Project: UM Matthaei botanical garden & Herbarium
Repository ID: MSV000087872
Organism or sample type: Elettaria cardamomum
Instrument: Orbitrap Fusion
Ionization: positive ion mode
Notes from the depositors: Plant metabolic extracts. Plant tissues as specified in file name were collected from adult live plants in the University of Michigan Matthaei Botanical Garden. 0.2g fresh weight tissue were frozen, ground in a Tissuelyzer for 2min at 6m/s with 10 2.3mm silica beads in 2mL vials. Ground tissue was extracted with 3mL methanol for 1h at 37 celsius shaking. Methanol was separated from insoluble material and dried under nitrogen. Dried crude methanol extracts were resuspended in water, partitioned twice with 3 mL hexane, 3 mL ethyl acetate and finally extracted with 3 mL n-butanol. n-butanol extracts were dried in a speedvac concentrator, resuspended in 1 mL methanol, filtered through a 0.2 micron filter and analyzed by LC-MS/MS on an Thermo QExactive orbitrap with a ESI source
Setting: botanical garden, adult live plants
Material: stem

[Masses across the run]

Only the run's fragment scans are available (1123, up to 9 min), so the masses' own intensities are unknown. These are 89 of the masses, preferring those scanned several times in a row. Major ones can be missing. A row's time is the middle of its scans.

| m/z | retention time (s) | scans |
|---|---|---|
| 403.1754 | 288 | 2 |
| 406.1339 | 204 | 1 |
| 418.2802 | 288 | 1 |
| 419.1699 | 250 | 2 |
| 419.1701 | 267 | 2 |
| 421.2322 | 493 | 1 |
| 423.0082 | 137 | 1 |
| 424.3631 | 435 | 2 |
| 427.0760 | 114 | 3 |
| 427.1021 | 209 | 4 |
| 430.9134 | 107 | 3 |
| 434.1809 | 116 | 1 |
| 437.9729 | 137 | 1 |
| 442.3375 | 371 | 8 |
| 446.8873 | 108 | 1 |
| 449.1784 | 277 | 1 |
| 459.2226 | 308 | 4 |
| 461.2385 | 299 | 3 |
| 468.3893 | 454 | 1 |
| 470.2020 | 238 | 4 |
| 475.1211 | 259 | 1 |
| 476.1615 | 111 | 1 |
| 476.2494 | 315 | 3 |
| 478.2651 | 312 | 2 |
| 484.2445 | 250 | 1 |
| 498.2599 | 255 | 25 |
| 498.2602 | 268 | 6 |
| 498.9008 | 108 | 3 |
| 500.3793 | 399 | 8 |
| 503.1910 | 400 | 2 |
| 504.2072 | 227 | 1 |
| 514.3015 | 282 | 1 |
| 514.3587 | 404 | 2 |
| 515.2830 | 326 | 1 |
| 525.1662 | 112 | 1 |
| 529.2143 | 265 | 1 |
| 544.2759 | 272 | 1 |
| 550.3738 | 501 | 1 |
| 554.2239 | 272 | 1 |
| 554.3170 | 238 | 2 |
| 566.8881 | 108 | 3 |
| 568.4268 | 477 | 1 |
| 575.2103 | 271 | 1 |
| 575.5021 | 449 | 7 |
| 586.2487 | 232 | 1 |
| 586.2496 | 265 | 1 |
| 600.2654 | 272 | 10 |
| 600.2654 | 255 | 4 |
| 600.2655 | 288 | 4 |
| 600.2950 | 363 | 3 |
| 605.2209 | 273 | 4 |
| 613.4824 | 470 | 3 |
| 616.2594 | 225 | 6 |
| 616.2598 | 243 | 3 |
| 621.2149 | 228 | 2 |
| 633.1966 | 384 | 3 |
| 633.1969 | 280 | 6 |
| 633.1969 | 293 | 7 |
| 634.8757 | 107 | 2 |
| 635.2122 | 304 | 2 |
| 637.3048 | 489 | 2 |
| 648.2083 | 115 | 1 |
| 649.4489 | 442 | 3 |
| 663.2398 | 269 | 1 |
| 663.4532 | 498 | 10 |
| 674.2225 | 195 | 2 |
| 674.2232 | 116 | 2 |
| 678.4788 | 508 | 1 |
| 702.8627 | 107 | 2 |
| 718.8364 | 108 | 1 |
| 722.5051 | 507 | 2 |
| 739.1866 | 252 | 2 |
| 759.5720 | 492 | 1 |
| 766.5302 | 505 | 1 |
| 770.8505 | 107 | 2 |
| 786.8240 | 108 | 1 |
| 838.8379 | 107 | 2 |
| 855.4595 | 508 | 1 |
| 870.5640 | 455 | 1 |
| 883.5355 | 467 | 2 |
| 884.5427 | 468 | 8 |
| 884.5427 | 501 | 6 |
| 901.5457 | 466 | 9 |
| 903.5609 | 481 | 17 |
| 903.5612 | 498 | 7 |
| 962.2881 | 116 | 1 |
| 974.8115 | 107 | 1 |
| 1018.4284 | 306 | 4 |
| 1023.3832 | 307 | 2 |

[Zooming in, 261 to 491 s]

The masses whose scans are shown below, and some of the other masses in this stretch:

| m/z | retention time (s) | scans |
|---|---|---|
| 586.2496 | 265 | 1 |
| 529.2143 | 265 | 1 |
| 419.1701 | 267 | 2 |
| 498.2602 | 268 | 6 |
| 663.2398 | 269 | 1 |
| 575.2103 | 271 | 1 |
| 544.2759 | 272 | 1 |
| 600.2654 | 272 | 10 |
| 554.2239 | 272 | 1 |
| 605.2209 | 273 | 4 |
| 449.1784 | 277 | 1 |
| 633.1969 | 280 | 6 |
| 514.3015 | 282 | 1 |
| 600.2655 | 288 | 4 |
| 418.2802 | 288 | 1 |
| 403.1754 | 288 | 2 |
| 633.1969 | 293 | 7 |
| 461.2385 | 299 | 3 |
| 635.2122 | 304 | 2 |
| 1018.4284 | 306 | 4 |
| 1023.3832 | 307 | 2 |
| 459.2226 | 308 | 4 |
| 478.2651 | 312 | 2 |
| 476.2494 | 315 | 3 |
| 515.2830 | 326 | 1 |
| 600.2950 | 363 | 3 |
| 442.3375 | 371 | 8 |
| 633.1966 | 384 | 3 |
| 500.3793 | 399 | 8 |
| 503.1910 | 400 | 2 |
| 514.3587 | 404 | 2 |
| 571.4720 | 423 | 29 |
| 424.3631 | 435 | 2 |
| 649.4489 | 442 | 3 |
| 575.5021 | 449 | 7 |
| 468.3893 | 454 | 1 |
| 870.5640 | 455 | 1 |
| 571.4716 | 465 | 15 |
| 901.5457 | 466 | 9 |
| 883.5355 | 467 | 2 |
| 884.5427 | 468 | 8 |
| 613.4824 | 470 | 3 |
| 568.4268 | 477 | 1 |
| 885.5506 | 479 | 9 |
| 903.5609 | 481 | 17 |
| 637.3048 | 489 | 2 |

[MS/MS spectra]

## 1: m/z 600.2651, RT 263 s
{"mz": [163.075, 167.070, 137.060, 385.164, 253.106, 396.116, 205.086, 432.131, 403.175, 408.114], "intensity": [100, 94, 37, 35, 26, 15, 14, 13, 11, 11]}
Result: Ion C28H42NO13+, likely [M+NH4]+ of C28H38O13; structure open. Estimated probability 0.92.
Peaks: 137.060 C8H9O2+; 163.075 C10H11O2+; 167.070 C9H11O3+; 205.086 C12H13O3+; 253.106 C13H17O5+; 403.175 C22H27O7+; 408.114 C15H22NO12+

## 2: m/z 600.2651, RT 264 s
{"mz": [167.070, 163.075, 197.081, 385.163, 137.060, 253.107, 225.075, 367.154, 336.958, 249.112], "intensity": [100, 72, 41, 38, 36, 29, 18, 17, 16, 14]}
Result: Ion C28H42NO13+, likely [M+NH4]+ of C28H38O13; structure open. Estimated probability 0.96.
Peaks: 137.060 C8H9O2+; 163.075 C10H11O2+; 167.070 C9H11O3+; 197.081 C10H13O4+; 225.075 C11H13O5+; 249.112 C14H17O4+; 253.107 C13H17O5+

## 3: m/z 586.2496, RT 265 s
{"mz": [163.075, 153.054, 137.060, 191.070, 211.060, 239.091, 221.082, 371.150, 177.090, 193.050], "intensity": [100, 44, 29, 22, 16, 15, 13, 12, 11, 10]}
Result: Ion C27H40NO13+, likely [M+NH4]+ of C27H36O13; structure open. Estimated probability 0.97.
Peaks: 137.060 C8H9O2+; 153.054 C8H9O3+; 163.075 C10H11O2+; 191.070 C11H11O3+; 193.050 C10H9O4+; 211.060 C10H11O5+; 221.082 C12H13O4+; 239.091 C12H15O5+

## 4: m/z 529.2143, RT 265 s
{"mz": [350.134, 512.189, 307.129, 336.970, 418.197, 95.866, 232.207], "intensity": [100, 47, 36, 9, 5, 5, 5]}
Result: Ion C22H33N4O11+, likely [M+NH4]+ of C22H29N3O11; structure open. Estimated probability 0.88.
Peaks: 232.207 C16H26N+; 307.129 C15H19N2O5+; 350.134 C16H20N3O6+; 418.197 C21H28N3O6+; 512.189 C22H30N3O11+ (NH3 lost)

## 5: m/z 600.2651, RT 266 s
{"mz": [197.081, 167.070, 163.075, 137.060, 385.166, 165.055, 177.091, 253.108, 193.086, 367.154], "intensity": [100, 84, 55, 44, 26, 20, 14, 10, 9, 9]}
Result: Ion C28H42NO13+, likely [M+NH4]+ of C28H38O13; structure open. Estimated probability 0.96.
Peaks: 137.060 C8H9O2+; 163.075 C10H11O2+; 165.055 C9H9O3+; 167.070 C9H11O3+; 177.091 C11H13O2+; 193.086 C11H13O3+; 197.081 C10H13O4+; 253.108 C13H17O5+

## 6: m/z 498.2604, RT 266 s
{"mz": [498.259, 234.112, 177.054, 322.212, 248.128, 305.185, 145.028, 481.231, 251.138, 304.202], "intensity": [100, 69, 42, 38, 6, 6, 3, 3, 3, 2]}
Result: [M+H]+, C27H35N3O6, COc1cc(C=CC(=O)NCCCCNCCCNC(=O)C=Cc2ccc(O)c(OC)c2)ccc1O, Di-feruloyl-spermidine [level 2].
Peaks: 145.028 C9H5O2+; 177.054 C10H9O3+ feruloyl acylium; 234.112 C13H16NO3+ from *CCCNC(=O)C=Cc1ccc(O)c(OC)c1; 305.185 C17H25N2O3+; 322.212 C17H28N3O3+; 498.259 C27H36N3O6+ (precursor)

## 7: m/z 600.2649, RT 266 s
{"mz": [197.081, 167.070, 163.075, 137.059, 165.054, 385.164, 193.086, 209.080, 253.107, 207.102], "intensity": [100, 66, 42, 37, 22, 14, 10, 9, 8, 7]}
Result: Ion C28H42NO13+, likely [M+NH4]+ of C28H38O13; structure open. Estimated probability 0.96.
Peaks: 137.059 C8H9O2+; 163.075 C10H11O2+; 165.054 C9H9O3+; 167.070 C9H11O3+; 193.086 C11H13O3+; 197.081 C10H13O4+; 207.102 C12H15O3+; 209.080 C11H13O4+; 253.107 C13H17O5+

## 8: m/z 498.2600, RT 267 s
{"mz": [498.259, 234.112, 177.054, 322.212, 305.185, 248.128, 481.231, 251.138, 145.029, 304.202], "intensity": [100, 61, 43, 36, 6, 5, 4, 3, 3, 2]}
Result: Level 2: Di-feruloyl-spermidine | C27H35N3O6 | [M+H]+ | COc1cc(C=CC(=O)NCCCCNCCCNC(=O)C=Cc2ccc(O)c(OC)c2)ccc1O.
Peaks: 145.029 C9H5O2+; 177.054 C10H9O3+ feruloyl acylium; 234.112 C13H16NO3+ from *CCCNC(=O)C=Cc1ccc(O)c(OC)c1; 305.185 C17H25N2O3+; 322.212 C17H28N3O3+; 498.259 C27H36N3O6+ (precursor)

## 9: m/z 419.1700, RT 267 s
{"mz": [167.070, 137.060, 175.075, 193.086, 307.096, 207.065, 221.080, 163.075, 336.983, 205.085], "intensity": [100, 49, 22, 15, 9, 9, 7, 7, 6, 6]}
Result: Ion C22H27O8+, likely [M+H]+ of C22H26O8; structure open. Estimated probability 0.86.
Peaks: 137.060 C8H9O2+; 163.075 C10H11O2+; 167.070 C9H11O3+; 175.075 C11H11O2+; 193.086 C11H13O3+; 205.085 C12H13O3+; 207.065 C11H11O4+; 221.080 C12H13O4+; 307.096 C19H15O4+

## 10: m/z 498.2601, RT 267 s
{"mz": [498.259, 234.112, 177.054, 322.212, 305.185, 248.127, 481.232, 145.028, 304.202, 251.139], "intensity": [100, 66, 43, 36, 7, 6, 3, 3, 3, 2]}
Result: Level 3: C27H35N3O6 | [M+H]+ | Di-feruloyl-spermidine or isomer | COc1cc(C=CC(=O)NCCCCNCCCNC(=O)C=Cc2ccc(O)c(OC)c2)ccc1O.
Peaks: 145.028 C9H5O2+; 177.054 C10H9O3+; 234.112 C13H16NO3+; 305.185 C17H25N2O3+; 322.212 C17H28N3O3+; 498.259 C27H36N3O6+ (precursor)

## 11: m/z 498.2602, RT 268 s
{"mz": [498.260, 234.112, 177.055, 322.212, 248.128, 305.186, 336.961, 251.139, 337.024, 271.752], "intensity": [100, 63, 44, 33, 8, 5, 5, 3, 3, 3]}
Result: [M+H]+ of C27H35N3O6: Di-feruloyl-spermidine, COc1cc(C=CC(=O)NCCCCNCCCNC(=O)C=Cc2ccc(O)c(OC)c2)ccc1O, or an isomer much like it. Estimated probability 0.96.
Possible structures for C27H35N3O6 [M+H]+ (probability): 41% Di-feruloyl-spermidine, COc1cc(C=CC(=O)NCCCCNCCCNC(=O)C=Cc2ccc(O)c(OC)c2)ccc1O; 14% COc1cc(C=CC(=O)NCCCN(CCCCN)C(=O)C=Cc2ccc(O)c(OC)c2)ccc1O; 10% COc1cc(C=CC(=O)NCCCCN(CCCN)C(=O)C=Cc2ccc(O)c(OC)c2)ccc1O; 35% something else
Peaks: 177.055 C10H9O3+; 234.112 C13H16NO3+; 248.128 C14H18NO3+; 251.139 C13H19N2O3+; 305.186 C17H25N2O3+; 322.212 C17H28N3O3+; 498.260 C27H36N3O6+ (precursor)

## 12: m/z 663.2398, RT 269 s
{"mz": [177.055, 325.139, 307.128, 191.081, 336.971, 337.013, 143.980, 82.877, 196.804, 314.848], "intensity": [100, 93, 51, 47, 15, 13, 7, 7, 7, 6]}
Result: Ion C31H39N2O14+, likely [M+H]+ of C31H38N2O14; structure open. Estimated probability 0.74.
Peaks: 177.055 C10H9O3+; 191.081 C10H11N2O2+; 307.128 C15H19N2O5+; 325.139 C15H21N2O6+

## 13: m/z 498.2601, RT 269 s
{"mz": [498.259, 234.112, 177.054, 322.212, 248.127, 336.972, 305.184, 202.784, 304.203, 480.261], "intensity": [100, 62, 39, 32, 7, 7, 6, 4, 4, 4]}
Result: [M+H]+ of C27H35N3O6: Di-feruloyl-spermidine, COc1cc(C=CC(=O)NCCCCNCCCNC(=O)C=Cc2ccc(O)c(OC)c2)ccc1O, or an isomer much like it. Estimated probability 0.96. Likely class: Phenols.
Possible structures for C27H35N3O6 [M+H]+ (probability): 41% Di-feruloyl-spermidine, COc1cc(C=CC(=O)NCCCCNCCCNC(=O)C=Cc2ccc(O)c(OC)c2)ccc1O; 14% COc1cc(C=CC(=O)NCCCN(CCCCN)C(=O)C=Cc2ccc(O)c(OC)c2)ccc1O; 10% COc1cc(C=CC(=O)NCCCCN(CCCN)C(=O)C=Cc2ccc(O)c(OC)c2)ccc1O; 35% something else
Peaks: 177.054 C10H9O3+; 234.112 C13H16NO3+; 304.203 C17H26N3O2+; 322.212 C17H28N3O3+; 498.259 C27H36N3O6+ (precursor)

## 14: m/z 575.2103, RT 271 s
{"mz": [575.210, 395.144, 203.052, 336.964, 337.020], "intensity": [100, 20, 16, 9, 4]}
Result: Ion formula probably C27H36NaO12+.

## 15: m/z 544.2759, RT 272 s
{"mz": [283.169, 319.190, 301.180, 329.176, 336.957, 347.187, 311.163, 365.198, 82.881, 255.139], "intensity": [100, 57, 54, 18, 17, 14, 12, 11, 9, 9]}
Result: Ion C26H42NO11+, likely [M+NH4]+ of C26H38O11; structure open. Estimated probability 0.94.
Peaks: 255.139 C17H19O2+; 283.169 C19H23O2+; 301.180 C19H25O3+; 319.190 C19H27O4+; 347.187 C20H27O5+; 365.198 C23H27NO3+•

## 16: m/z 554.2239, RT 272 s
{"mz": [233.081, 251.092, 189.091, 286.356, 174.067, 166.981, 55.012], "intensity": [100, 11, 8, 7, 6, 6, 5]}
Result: Ion C26H36NO12+, likely [M+NH4]+ of C26H32O12; structure open. Estimated probability 0.97.
Peaks: 189.091 C12H13O2+; 233.081 C13H13O4+; 251.092 C13H15O5+

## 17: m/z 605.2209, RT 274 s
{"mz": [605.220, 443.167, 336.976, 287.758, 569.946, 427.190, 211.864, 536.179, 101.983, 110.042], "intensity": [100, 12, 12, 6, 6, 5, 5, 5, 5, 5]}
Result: Appears at about the same time as scan 1, and the two masses fit one molecule, C28H38O13, as [M+NH4]+ there and [M+Na]+ here. That would make the ion C28H38NaO13+.

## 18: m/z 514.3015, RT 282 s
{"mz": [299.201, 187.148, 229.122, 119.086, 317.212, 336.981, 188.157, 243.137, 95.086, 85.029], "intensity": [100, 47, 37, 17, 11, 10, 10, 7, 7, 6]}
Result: Ion C26H44NO9+, likely [M+NH4]+ of C26H40O9; structure open. Estimated probability 0.95.
Peaks: 85.029 C4H5O2+; 95.086 C7H11+; 119.086 C9H11+; 187.148 C14H19+; 188.157 C14H20+•; 229.122 C15H17O2+; 243.137 C16H19O2+; 317.212 C20H29O3+

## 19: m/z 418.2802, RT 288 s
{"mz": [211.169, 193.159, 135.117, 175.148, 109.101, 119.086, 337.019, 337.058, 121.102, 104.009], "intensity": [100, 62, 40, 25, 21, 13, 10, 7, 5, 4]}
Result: Ion C21H40NO7+, likely [M+NH4]+ of C21H36O7; structure open. Estimated probability 0.86.
Peaks: 109.101 C8H13+; 119.086 C9H11+; 121.102 C9H13+; 135.117 C10H15+; 175.148 C13H19+; 193.159 C13H21O+; 211.169 C13H23O2+

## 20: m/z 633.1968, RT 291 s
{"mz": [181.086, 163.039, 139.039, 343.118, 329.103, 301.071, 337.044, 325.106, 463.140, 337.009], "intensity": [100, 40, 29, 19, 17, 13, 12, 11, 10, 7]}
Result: Ion C34H33O12+, likely [M+H]+ of C34H32O12; structure open. Estimated probability 0.93.
Peaks: 139.039 C7H7O3+; 163.039 C9H7O3+; 181.086 C10H13O3+; 301.071 C16H13O6+; 325.106 C19H17O5+; 329.103 C18H17O6+; 343.118 C19H19O6+; 463.140 C26H23O8+

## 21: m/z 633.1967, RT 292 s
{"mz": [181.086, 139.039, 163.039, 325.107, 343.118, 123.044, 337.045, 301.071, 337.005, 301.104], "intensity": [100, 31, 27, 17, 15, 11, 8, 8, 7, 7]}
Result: Ion C34H33O12+, likely [M+H]+ of C34H32O12; structure open. Estimated probability 0.92.
Peaks: 123.044 C7H7O2+; 139.039 C7H7O3+; 163.039 C9H7O3+; 181.086 C10H13O3+; 301.071 C16H13O6+; 325.107 C19H17O5+; 343.118 C19H19O6+

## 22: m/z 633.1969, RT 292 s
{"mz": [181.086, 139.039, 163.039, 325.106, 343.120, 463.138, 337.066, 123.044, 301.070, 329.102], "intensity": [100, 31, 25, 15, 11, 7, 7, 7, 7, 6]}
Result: Ion C34H33O12+, likely [M+H]+ of C34H32O12; structure open. Estimated probability 0.93.
Peaks: 123.044 C7H7O2+; 139.039 C7H7O3+; 163.039 C9H7O3+; 181.086 C10H13O3+; 301.070 C16H13O6+; 325.106 C19H17O5+; 329.102 C18H17O6+; 343.120 C19H19O6+; 463.138 C26H23O8+

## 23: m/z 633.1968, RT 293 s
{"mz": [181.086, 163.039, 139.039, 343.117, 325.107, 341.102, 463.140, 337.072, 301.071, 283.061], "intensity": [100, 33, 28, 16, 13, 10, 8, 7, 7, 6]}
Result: Ion C34H33O12+, likely [M+H]+ of C34H32O12; structure open. Estimated probability 0.93.
Peaks: 139.039 C7H7O3+; 163.039 C9H7O3+; 181.086 C10H13O3+; 283.061 C16H11O5+; 301.071 C16H13O6+; 325.107 C19H17O5+; 337.072 C19H13O6+; 341.102 C19H17O6+; 343.117 C19H19O6+; 463.140 C26H23O8+

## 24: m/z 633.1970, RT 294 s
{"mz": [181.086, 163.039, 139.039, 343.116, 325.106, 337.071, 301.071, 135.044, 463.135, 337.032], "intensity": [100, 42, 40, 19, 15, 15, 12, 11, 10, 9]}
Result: Ion C34H33O12+, likely [M+H]+ of C34H32O12; structure open. Estimated probability 0.93.
Peaks: 135.044 C8H7O2+; 139.039 C7H7O3+; 163.039 C9H7O3+; 181.086 C10H13O3+; 301.071 C16H13O6+; 325.106 C19H17O5+; 337.071 C19H13O6+

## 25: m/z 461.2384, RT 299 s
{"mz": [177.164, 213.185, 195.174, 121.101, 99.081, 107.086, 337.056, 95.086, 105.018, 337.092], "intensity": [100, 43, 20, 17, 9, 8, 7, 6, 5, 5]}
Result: Ion C22H37O10+, likely [M+H]+ of C22H36O10; structure open. Estimated probability 0.74.
Peaks: 95.086 C7H11+; 99.081 C6H11O+; 105.018 C3H5O4+; 107.086 C8H11+; 121.101 C9H13+; 177.164 C13H21+; 195.174 C13H23O+; 213.185 C13H25O2+

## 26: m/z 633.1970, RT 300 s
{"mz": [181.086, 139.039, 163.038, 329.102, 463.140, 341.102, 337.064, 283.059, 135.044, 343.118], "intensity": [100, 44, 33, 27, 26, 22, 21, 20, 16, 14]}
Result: Ion C34H33O12+, likely [M+H]+ of C34H32O12; structure open. Estimated probability 0.93.
Peaks: 135.044 C8H7O2+; 139.039 C7H7O3+; 181.086 C10H13O3+; 283.059 C16H11O5+; 329.102 C18H17O6+; 341.102 C19H17O6+; 343.118 C19H19O6+; 463.140 C26H23O8+

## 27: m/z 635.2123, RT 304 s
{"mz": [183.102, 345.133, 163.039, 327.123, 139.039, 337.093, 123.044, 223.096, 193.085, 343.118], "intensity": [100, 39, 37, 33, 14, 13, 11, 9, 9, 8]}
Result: Ion C34H35O12+, likely [M+H]+ of C34H34O12; structure open. This scan alone may not settle the call. Estimated probability 0.89.
Peaks: 123.044 C7H7O2+; 139.039 C7H7O3+; 163.039 C9H7O3+; 183.102 C10H15O3+; 193.085 C11H13O3+; 223.096 C12H15O4+; 327.123 C19H19O5+; 337.093 C16H17O8+; 343.118 C19H19O6+; 345.133 C19H21O6+

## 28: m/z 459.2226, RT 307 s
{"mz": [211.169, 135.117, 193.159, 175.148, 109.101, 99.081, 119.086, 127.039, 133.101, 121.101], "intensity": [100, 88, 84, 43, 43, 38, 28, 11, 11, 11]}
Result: [M+H]+ of C22H34O10; a weak lead is CC1=CC(=O)CC(C)(C)C1CCC(C)OC1OC(COC(=O)CC(=O)O)C(O)C(O)C1O or something close to it. Estimated probability 0.69.
Peaks: 99.081 C6H11O+; 109.101 C8H13+; 119.086 C9H11+; 121.101 C9H13+; 127.039 C6H7O3+; 133.101 C10H13+; 135.117 C10H15+; 175.148 C13H19+; 193.159 C13H21O+; 211.169 C13H23O2+

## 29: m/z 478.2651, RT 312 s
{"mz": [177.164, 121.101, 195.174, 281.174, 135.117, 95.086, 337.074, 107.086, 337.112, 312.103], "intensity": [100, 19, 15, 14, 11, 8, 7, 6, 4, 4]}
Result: Ion C22H40NO10+, likely [M+NH4]+ of C22H36O10; structure open. Estimated probability 0.92.
Peaks: 95.086 C7H11+; 107.086 C8H11+; 121.101 C9H13+; 135.117 C10H15+; 177.164 C13H21+; 195.174 C13H23O+; 281.174 C16H25O4+; 337.112 C13H21O10+

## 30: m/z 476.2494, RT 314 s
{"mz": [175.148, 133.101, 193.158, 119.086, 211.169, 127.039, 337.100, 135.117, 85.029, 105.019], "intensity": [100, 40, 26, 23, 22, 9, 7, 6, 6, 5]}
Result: Ion C22H38NO10+, likely [M+NH4]+ of C22H34O10; structure open. Estimated probability 0.94.
Possible structures for C22H34O10 [M+NH4]+ (probability): 38% CC1=CC(=O)CC(C)(C)C1CCC(C)OC1OC(COC(=O)CC(=O)O)C(O)C(O)C1O; 4% CC(=O)CCC1=C(C)CC(OC2OC(COC(=O)CC(=O)O)C(O)C(O)C2O)CC1(C)C (in silico); 58% something else
Peaks: 85.029 C4H5O2+; 105.019 C3H5O4+; 119.086 C9H11+; 127.039 C6H7O3+; 133.101 C10H13+; 135.117 C10H15+; 175.148 C13H19+; 193.158 C13H21O+; 211.169 C13H23O2+

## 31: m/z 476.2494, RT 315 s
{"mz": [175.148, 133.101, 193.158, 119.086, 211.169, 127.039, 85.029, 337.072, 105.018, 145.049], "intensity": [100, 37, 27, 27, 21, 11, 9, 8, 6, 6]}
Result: Ion C22H38NO10+, likely [M+NH4]+ of C22H34O10; structure open. Estimated probability 0.94.
Possible structures for C22H34O10 [M+NH4]+ (probability): 38% CC1=CC(=O)CC(C)(C)C1CCC(C)OC1OC(COC(=O)CC(=O)O)C(O)C(O)C1O; 4% CC(=O)CCC1=C(C)CC(OC2OC(COC(=O)CC(=O)O)C(O)C(O)C2O)CC1(C)C (in silico); 58% something else
Peaks: 85.029 C4H5O2+; 105.018 C3H5O4+; 119.086 C9H11+; 127.039 C6H7O3+; 133.101 C10H13+; 145.049 C6H9O4+; 175.148 C13H19+; 193.158 C13H21O+; 211.169 C13H23O2+

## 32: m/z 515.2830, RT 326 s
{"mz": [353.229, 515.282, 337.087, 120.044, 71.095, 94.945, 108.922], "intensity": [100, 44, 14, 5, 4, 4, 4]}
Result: Ion formula probably C24H44NaO10+. Estimated probability 0.68.
Peaks: 353.229 C18H34NaO5+; 515.282 C24H44NaO10+ (precursor)

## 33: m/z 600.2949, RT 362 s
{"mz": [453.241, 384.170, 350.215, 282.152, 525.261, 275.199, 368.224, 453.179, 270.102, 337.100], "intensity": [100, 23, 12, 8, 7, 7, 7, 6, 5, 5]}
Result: Ion C28H46N3O9S+, likely [M+H]+ of C28H45N3O9S; structure open. This ion alone may not settle the call. Estimated probability 0.72.
Peaks: 282.152 C15H24NO2S+; 350.215 C20H32NO2S+; 384.170 C15H30NO8S+; 453.241 C23H37N2O5S+; 525.261 C26H41N2O7S+ (C2H5NO2 lost)

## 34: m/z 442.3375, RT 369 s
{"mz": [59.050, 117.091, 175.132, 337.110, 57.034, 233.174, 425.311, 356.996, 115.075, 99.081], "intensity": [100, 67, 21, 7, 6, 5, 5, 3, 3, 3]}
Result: Likely PPG (7), CC(O)COC(C)COC(C)COC(C)COC(C)COC(C)COC(C)CO (C21H44O8, [M+NH4]+). Estimated probability 0.86.
Possible structures for C21H44O8 [M+NH4]+ (probability): 86% PPG (7), CC(O)COC(C)COC(C)COC(C)COC(C)COC(C)COC(C)CO; 3% CC(O)COCC(C)OCC(C)OCC(C)OCC(C)OCC(C)OCC(C)O; 11% something else
Peaks: 57.034 C3H5O+; 59.050 C3H7O+; 117.091 C6H13O2+; 175.132 C9H19O3+; 233.174 C12H25O4+; 425.311 C21H45O8+ (NH3 lost)

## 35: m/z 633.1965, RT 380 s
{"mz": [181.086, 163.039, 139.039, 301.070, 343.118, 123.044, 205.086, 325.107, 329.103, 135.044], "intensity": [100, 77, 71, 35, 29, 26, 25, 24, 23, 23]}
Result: Ion C34H33O12+, likely [M+H]+ of C34H32O12; structure open. Estimated probability 0.96.
Peaks: 123.044 C7H7O2+; 135.044 C8H7O2+; 139.039 C7H7O3+; 163.039 C9H7O3+; 181.086 C10H13O3+; 205.086 C12H13O3+; 301.070 C16H13O6+; 325.107 C19H17O5+; 329.103 C18H17O6+; 343.118 C19H19O6+

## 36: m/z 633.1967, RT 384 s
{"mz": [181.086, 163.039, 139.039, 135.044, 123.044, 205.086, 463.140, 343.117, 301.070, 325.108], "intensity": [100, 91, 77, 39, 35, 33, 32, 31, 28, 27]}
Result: Ion C34H33O12+, likely [M+H]+ of C34H32O12; structure open. Estimated probability 0.96.
Peaks: 123.044 C7H7O2+; 135.044 C8H7O2+; 139.039 C7H7O3+; 163.039 C9H7O3+; 181.086 C10H13O3+; 205.086 C12H13O3+; 301.070 C16H13O6+; 325.108 C19H17O5+; 343.117 C19H19O6+; 463.140 C26H23O8+

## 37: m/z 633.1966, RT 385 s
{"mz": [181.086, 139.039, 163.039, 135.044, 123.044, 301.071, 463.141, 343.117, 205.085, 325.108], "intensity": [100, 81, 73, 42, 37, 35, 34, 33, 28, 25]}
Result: Ion C34H33O12+, likely [M+H]+ of C34H32O12; structure open. Estimated probability 0.95.
Peaks: 123.044 C7H7O2+; 135.044 C8H7O2+; 139.039 C7H7O3+; 163.039 C9H7O3+; 181.086 C10H13O3+; 205.085 C12H13O3+; 301.071 C16H13O6+; 325.108 C19H17O5+; 343.117 C19H19O6+; 463.141 C26H23O8+

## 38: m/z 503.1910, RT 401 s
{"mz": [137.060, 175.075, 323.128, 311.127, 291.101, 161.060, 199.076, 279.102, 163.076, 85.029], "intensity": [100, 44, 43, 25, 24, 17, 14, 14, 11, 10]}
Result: Ion formula C26H31O10+; adduct and structure open. Estimated probability 1.00.
Peaks: 85.029 C4H5O2+; 137.060 C8H9O2+; 161.060 C10H9O2+; 163.076 C10H11O2+; 175.075 C11H11O2+; 199.076 C13H11O2+; 279.102 C18H15O3+; 291.101 C19H15O3+; 311.127 C19H19O4+; 323.128 C20H19O4+

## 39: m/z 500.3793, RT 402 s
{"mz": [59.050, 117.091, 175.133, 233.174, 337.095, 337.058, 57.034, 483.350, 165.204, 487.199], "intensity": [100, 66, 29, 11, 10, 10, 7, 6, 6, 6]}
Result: Likely PPG (8), CC(O)COC(C)COC(C)COC(C)COC(C)COC(C)COC(C)COC(C)CO (C24H50O9, [M+NH4]+). Estimated probability 0.70. Likely class: Organooxygen compounds.
Possible structures for C24H50O9 [M+NH4]+ (probability): 70% PPG (8), CC(O)COC(C)COC(C)COC(C)COC(C)COC(C)COC(C)COC(C)CO; 6% CC(O)COC(C)COC(C)COC(C)COCC(C)OCC(C)OCC(C)OCC(C)O; 24% something else
Peaks: 57.034 C3H5O+; 59.050 C3H7O+; 117.091 C6H13O2+; 175.133 C9H19O3+; 233.174 C12H25O4+

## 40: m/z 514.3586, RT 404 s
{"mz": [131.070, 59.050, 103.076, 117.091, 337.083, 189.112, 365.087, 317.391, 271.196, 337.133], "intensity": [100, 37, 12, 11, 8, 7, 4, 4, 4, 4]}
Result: Ion C24H52NO10+, likely [M+NH4]+ of C24H48O10; structure open. Estimated probability 0.97.
Possible structures for C24H48O10 [M+NH4]+ (probability): 16% CC(O)COC(C)COC(C)COC(C)COC(C)COC(C)COC(C)COC(C)C(=O)O (in silico); 8% CC(O)COC(C)COC(C)COC(C)C(=O)OC(C)COC(C)COC(C)COC(C)CO; 4% CC(O)COC(C)COC(C)COC(C)COC(C)COC(C)COC(C)COCCC(=O)O; 72% something else
Peaks: 59.050 C3H7O+; 103.076 C5H11O2+; 117.091 C6H13O2+; 131.070 C6H11O3+; 189.112 C9H17O4+

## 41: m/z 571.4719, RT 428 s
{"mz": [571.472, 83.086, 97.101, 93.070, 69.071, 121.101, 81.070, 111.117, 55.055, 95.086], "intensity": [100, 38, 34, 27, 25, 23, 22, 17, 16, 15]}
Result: Ion formula C37H63O4+; adduct and structure open. Estimated probability 0.99. Likely class: Glycerolipids.
Peaks: 55.055 C4H7+; 69.071 C5H9+; 81.070 C6H9+; 83.086 C6H11+; 93.070 C7H9+; 95.086 C7H11+; 97.101 C7H13+; 111.117 C8H15+; 121.101 C9H13+; 571.472 C37H63O4+ (precursor)

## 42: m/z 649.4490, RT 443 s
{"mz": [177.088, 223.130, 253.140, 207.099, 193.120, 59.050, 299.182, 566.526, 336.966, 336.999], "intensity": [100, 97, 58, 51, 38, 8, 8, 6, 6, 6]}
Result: Low-mass fragments fit 59.050 C3H7O+.

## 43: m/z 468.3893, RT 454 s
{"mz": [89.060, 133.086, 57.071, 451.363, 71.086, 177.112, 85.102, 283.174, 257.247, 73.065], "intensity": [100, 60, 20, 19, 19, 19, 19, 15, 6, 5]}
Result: [M+NH4]+ of C24H50O7; a weak lead is Hexaethylene glycol monododecyl ether, CCCCCCCCCCCCOCCOCCOCCOCCOCCOCCO or something close to it. Estimated probability 0.57.
Peaks: 57.071 C4H9+; 71.086 C5H11+; 73.065 C4H9O+; 85.102 C6H13+; 257.247 C16H33O2+; 283.174 C12H27O7+; 451.363 C24H51O7+ (NH3 lost)

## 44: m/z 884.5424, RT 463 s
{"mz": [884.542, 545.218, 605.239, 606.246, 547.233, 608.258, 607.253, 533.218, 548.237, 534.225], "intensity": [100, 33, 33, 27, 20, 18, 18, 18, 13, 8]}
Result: Ion formula probably C55H71N4O6+. The selected precursor is its M+1 isotope peak. Estimated probability 0.64.

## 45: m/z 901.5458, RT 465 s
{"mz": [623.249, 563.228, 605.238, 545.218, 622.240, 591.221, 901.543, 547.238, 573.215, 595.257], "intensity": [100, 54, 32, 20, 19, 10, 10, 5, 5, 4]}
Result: Ion formula probably C55H73N4O7+. Estimated probability 0.64.
Possible structures for C55H72N4O7 [M+H]+ (probability): 50% C=CC1=C(C)C2=NC1=CC1=NC(=C(CC)C1=CO)C=c1[nH]c3c(c1C)C(=O)C(O)(C(=O)OC)C=3C1=NC(=C2)C(C)C1CCC(=O)OCC=C(C)CCCC(C)CCCC(C)CCCC(C)C; 50% something else
Peaks: 545.218 C33H29N4O4+; 563.228 C33H31N4O5+; 573.215 C34H29N4O5+; 605.238 C35H33N4O6+; 622.240 C35H34N4O7+•; 623.249 C35H35N4O7+; 901.543 C55H73N4O7+ (precursor)

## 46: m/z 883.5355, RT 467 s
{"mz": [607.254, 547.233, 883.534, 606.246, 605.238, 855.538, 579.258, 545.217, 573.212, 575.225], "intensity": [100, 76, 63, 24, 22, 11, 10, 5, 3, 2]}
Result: Ion formula probably C55H71N4O6+. Estimated probability 0.67. Likely class: Tetrapyrroles and derivatives.
Possible structures for C55H70N4O6 [M+H]+ (probability): 8% C=Cc1c(C)c2cc3nc(c4c5[nH]c(cc6nc(cc1[nH]2)C(C=O)=C6CC)c(C)c5C(=O)C4C(=O)OC)C(CCC(=O)OCC=C(C)CCCC(C)CCCC(C)CCC=C(C)C)C3C (in silico); 6% C=CC1=C(C)C2=NC1=CC1=NC(=C(CC)C1=CO)C=C1N=C3C(=C1C)C(=O)C(C(=O)OC)C3=C1NC(=C2)C(C)C1CCC(=O)OCC=C(C)CCCC(C)CCCC1(C)CCC1C(C)C; 4% C=CC1=C(C)C2=NC1=CC1=NC(=CC3=NC4=C(C5=NC(=C2)C(C)C5CCC(=O)OCC=C(C)CCCC(C)CCCC(C)CCC=C(C)C)C(O)(C(=O)OC)C(=O)C4=C3C)C(CC)=C1C (in silico); 82% something else
Peaks: 545.217 C33H29N4O4+; 547.233 C33H31N4O4+; 579.258 C34H35N4O5+; 605.238 C35H33N4O6+; 606.246 C35H34N4O6+•; 607.254 C35H35N4O6+; 855.538 C54H71N4O5+ (CO lost); 883.534 C55H71N4O6+ (precursor)

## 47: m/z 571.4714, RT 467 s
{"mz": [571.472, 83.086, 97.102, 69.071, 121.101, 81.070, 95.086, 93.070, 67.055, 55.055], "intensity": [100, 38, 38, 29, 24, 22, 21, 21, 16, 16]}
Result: Ion formula probably C37H63O4+.
Peaks: 55.055 C4H7+; 67.055 C5H7+; 69.071 C5H9+; 81.070 C6H9+; 83.086 C6H11+; 93.070 C7H9+; 95.086 C7H11+; 97.102 C7H13+; 121.101 C9H13+; 571.472 C37H63O4+ (precursor)

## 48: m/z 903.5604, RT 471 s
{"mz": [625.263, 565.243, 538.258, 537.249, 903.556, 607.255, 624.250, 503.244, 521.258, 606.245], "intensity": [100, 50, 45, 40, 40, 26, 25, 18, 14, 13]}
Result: [M+H]+ of C55H74N4O7; a weak lead is C=Cc1c(C)c2cc3nc(c4c5nc(cc6[nH]c(cc1[nH]2)c(C)c6CC)C(C)=C5C(=O)OC4(O)C(=O)OC)C(CCC(=O)OCC=C(C)CCCC(C)CCCC(C)CCCC(C)C)C3C or something close to it. Estimated probability 0.61.
Peaks: 521.258 C32H33N4O3+; 537.249 C32H33N4O4+; 565.243 C33H33N4O5+; 606.245 C35H34N4O6+•; 607.255 C35H35N4O6+; 625.263 C35H37N4O7+; 903.556 C55H75N4O7+ (precursor)

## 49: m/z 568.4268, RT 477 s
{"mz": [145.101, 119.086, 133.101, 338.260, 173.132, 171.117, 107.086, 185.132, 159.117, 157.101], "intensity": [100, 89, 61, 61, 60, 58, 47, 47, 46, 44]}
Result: Low-mass fragments fit 173.132 C13H17+, 171.117 C13H15+, 159.117 C12H15+, 157.101 C12H13+, 145.101 C11H13+, 133.101 C10H13+, 119.086 C9H11+, 107.086 C8H11+. Candidate ion formulas, none certain: C38H54N3O+, score 0.11.

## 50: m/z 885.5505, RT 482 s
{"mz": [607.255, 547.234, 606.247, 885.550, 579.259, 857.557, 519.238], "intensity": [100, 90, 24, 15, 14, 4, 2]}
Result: [M+H]+ of C55H72N4O6; a weak lead is Pheophytin-b, C=Cc1c(C)c2cc3nc(c4c5[nH]c(cc6nc(cc1[nH]2)C(C=O)=C6CC)c(C)c5C(=O)C4C(=O)OC)C(CCC(=O)OCC=C(C)CCCC(C)CCCC(C)CCCC(C)C)C3C or something close to it. Estimated probability 0.67. Likely class: Tetrapyrroles and derivatives.
Peaks: 547.234 C33H31N4O4+; 579.259 C34H35N4O5+; 606.247 C35H34N4O6+•; 607.255 C35H35N4O6+; 857.557 C54H73N4O5+ (CO lost); 885.550 C55H73N4O6+ (precursor)

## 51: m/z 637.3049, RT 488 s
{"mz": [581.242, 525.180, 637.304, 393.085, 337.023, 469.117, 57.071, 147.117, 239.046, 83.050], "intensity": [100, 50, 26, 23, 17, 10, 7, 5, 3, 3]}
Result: Ion formula probably C37H41N4O6+. This scan alone may not settle the call. Estimated probability 0.70.
Possible structures for C37H40N4O6 [M+H]+ (probability): 16% C=Cc1c(C)c2cc3nc(c(CC(=O)OC)c4nc(cc5[nH]c(cc1[nH]2)c(C)c5CC)C(C)=C4C(=O)OC)C(=CCC(=O)OC)C3C; 84% something else
Peaks: 57.071 C4H9+; 147.117 C11H15+; 393.085 C24H13N2O4+; 525.180 C29H25N4O6+; 581.242 C33H33N4O6+ (C4H8 lost); 637.304 C37H41N4O6+ (precursor)

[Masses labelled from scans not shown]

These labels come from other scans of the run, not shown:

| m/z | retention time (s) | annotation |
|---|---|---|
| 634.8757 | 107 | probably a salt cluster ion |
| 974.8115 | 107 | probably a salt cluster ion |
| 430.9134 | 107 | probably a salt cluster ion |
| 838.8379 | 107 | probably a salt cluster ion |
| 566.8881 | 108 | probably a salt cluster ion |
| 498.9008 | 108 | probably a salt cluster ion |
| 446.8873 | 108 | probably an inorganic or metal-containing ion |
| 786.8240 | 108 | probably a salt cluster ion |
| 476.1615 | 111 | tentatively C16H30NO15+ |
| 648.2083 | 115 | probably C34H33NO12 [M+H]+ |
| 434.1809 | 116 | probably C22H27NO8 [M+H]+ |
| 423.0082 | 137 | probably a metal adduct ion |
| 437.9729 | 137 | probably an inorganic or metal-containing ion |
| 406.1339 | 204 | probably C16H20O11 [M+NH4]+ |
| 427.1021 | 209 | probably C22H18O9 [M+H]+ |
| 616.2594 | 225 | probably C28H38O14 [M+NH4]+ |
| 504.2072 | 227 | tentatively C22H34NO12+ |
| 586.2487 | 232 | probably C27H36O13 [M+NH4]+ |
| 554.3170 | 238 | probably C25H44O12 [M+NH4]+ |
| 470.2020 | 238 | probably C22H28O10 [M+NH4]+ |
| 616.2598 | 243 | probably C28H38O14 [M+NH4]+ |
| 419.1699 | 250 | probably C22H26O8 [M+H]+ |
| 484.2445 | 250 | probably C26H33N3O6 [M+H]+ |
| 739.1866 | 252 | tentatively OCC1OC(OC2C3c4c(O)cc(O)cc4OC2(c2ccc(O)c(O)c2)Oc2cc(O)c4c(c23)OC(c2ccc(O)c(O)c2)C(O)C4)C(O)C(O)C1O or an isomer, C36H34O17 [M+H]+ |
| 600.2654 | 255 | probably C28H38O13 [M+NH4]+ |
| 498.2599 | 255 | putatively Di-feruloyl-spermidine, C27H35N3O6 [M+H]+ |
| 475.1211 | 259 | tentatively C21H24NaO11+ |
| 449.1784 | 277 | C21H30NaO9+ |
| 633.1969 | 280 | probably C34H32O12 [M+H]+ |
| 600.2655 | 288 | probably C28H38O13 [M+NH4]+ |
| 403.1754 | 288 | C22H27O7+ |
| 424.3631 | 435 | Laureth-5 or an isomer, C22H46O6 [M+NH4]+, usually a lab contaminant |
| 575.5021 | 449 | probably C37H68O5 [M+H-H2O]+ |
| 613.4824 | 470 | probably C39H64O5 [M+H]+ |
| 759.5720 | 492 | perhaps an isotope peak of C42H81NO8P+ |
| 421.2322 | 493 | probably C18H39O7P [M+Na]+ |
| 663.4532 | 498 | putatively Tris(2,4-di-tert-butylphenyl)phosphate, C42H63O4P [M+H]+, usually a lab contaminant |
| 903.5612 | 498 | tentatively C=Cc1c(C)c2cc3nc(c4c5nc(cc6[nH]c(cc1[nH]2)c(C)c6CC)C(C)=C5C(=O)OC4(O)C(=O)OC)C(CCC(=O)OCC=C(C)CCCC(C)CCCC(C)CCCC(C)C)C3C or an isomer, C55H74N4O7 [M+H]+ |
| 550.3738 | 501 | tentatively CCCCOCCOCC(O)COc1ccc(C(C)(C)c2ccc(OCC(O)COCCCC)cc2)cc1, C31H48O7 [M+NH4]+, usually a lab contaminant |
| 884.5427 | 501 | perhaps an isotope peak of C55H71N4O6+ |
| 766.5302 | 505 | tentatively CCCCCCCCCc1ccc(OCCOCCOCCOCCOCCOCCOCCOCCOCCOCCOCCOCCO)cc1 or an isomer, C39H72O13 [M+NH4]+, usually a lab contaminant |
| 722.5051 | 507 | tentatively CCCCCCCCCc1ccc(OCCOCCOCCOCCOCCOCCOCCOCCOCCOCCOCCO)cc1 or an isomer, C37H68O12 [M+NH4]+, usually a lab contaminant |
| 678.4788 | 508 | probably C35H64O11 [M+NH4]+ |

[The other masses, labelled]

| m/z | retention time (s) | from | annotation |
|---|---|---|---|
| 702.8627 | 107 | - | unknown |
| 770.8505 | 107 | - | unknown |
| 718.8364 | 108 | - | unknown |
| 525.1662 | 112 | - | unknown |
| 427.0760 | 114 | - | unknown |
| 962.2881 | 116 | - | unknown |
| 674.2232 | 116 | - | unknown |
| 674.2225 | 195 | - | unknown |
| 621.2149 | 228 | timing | probably [M+Na]+ of the molecule that gives 616.2594 (C28H38O14) |
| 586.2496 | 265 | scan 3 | probably C27H36O13 [M+NH4]+ |
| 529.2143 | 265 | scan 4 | probably C22H29N3O11 [M+NH4]+ |
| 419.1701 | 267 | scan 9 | probably C22H26O8 [M+H]+ |
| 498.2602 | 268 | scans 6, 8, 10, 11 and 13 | putatively Di-feruloyl-spermidine, C27H35N3O6 [M+H]+ |
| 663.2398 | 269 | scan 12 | probably C31H38N2O14 [M+H]+ |
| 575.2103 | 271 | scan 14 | tentatively C27H36NaO12+ |
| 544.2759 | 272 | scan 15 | probably C26H38O11 [M+NH4]+ |
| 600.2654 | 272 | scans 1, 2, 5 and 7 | probably C28H38O13 [M+NH4]+ |
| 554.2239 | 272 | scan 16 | probably C26H32O12 [M+NH4]+ |
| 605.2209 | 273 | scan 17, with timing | probably [M+Na]+ of the molecule that gives 600.2654 (C28H38O13) |
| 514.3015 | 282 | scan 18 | probably C26H40O9 [M+NH4]+ |
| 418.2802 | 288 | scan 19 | probably C21H36O7 [M+NH4]+ |
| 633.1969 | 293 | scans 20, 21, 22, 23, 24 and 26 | probably C34H32O12 [M+H]+ |
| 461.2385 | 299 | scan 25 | probably C22H36O10 [M+H]+ |
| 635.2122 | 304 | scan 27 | probably C34H34O12 [M+H]+ |
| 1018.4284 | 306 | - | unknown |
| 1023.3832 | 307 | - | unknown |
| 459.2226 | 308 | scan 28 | tentatively CC1=CC(=O)CC(C)(C)C1CCC(C)OC1OC(COC(=O)CC(=O)O)C(O)C(O)C1O or an isomer, C22H34O10 [M+H]+ |
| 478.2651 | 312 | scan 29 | probably C22H36O10 [M+NH4]+ |
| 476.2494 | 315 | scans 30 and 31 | probably C22H34O10 [M+NH4]+ |
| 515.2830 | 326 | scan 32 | tentatively C24H44NaO10+ |
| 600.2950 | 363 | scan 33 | probably C28H45N3O9S [M+H]+ |
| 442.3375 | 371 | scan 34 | likely PPG (7), C21H44O8 [M+NH4]+, usually a lab contaminant |
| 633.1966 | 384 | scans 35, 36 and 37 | probably C34H32O12 [M+H]+ |
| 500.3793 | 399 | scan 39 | likely PPG (8), C24H50O9 [M+NH4]+, usually a lab contaminant |
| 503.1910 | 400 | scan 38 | C26H31O10+ |
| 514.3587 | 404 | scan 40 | probably C24H48O10 [M+NH4]+ |
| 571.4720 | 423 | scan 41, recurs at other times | C37H63O4+ (perhaps background, or a peak's tail) |
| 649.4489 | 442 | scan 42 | unknown |
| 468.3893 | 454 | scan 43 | tentatively Hexaethylene glycol monododecyl ether or an isomer, C24H50O7 [M+NH4]+, usually a lab contaminant |
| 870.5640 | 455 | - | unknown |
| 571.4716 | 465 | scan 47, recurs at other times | tentatively C37H63O4+ (perhaps background, or a peak's tail) |
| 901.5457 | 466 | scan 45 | tentatively C55H73N4O7+ |
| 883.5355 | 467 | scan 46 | tentatively C55H71N4O6+ |
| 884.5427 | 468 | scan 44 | perhaps an isotope peak of C55H71N4O6+ |
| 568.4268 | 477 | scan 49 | unknown |
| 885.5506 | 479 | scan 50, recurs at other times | tentatively Pheophytin-b or an isomer, C55H72N4O6 [M+H]+ (perhaps background, or a peak's tail) |
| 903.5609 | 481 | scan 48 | tentatively C=Cc1c(C)c2cc3nc(c4c5nc(cc6[nH]c(cc1[nH]2)c(C)c6CC)C(C)=C5C(=O)OC4(O)C(=O)OC)C(CCC(=O)OCC=C(C)CCCC(C)CCCC(C)CCCC(C)C)C3C or an isomer, C55H74N4O7 [M+H]+ |
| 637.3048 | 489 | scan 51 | tentatively C37H41N4O6+ |
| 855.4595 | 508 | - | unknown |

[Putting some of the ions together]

- At 225 s, 2 masses probably come from one molecule, C28H38O14: 616.2594 [M+NH4]+ and 621.2149 [M+Na]+.
- At 272 s, 2 masses probably come from one molecule, C28H38O13: 600.2654 [M+NH4]+ and 605.2209 [M+Na]+.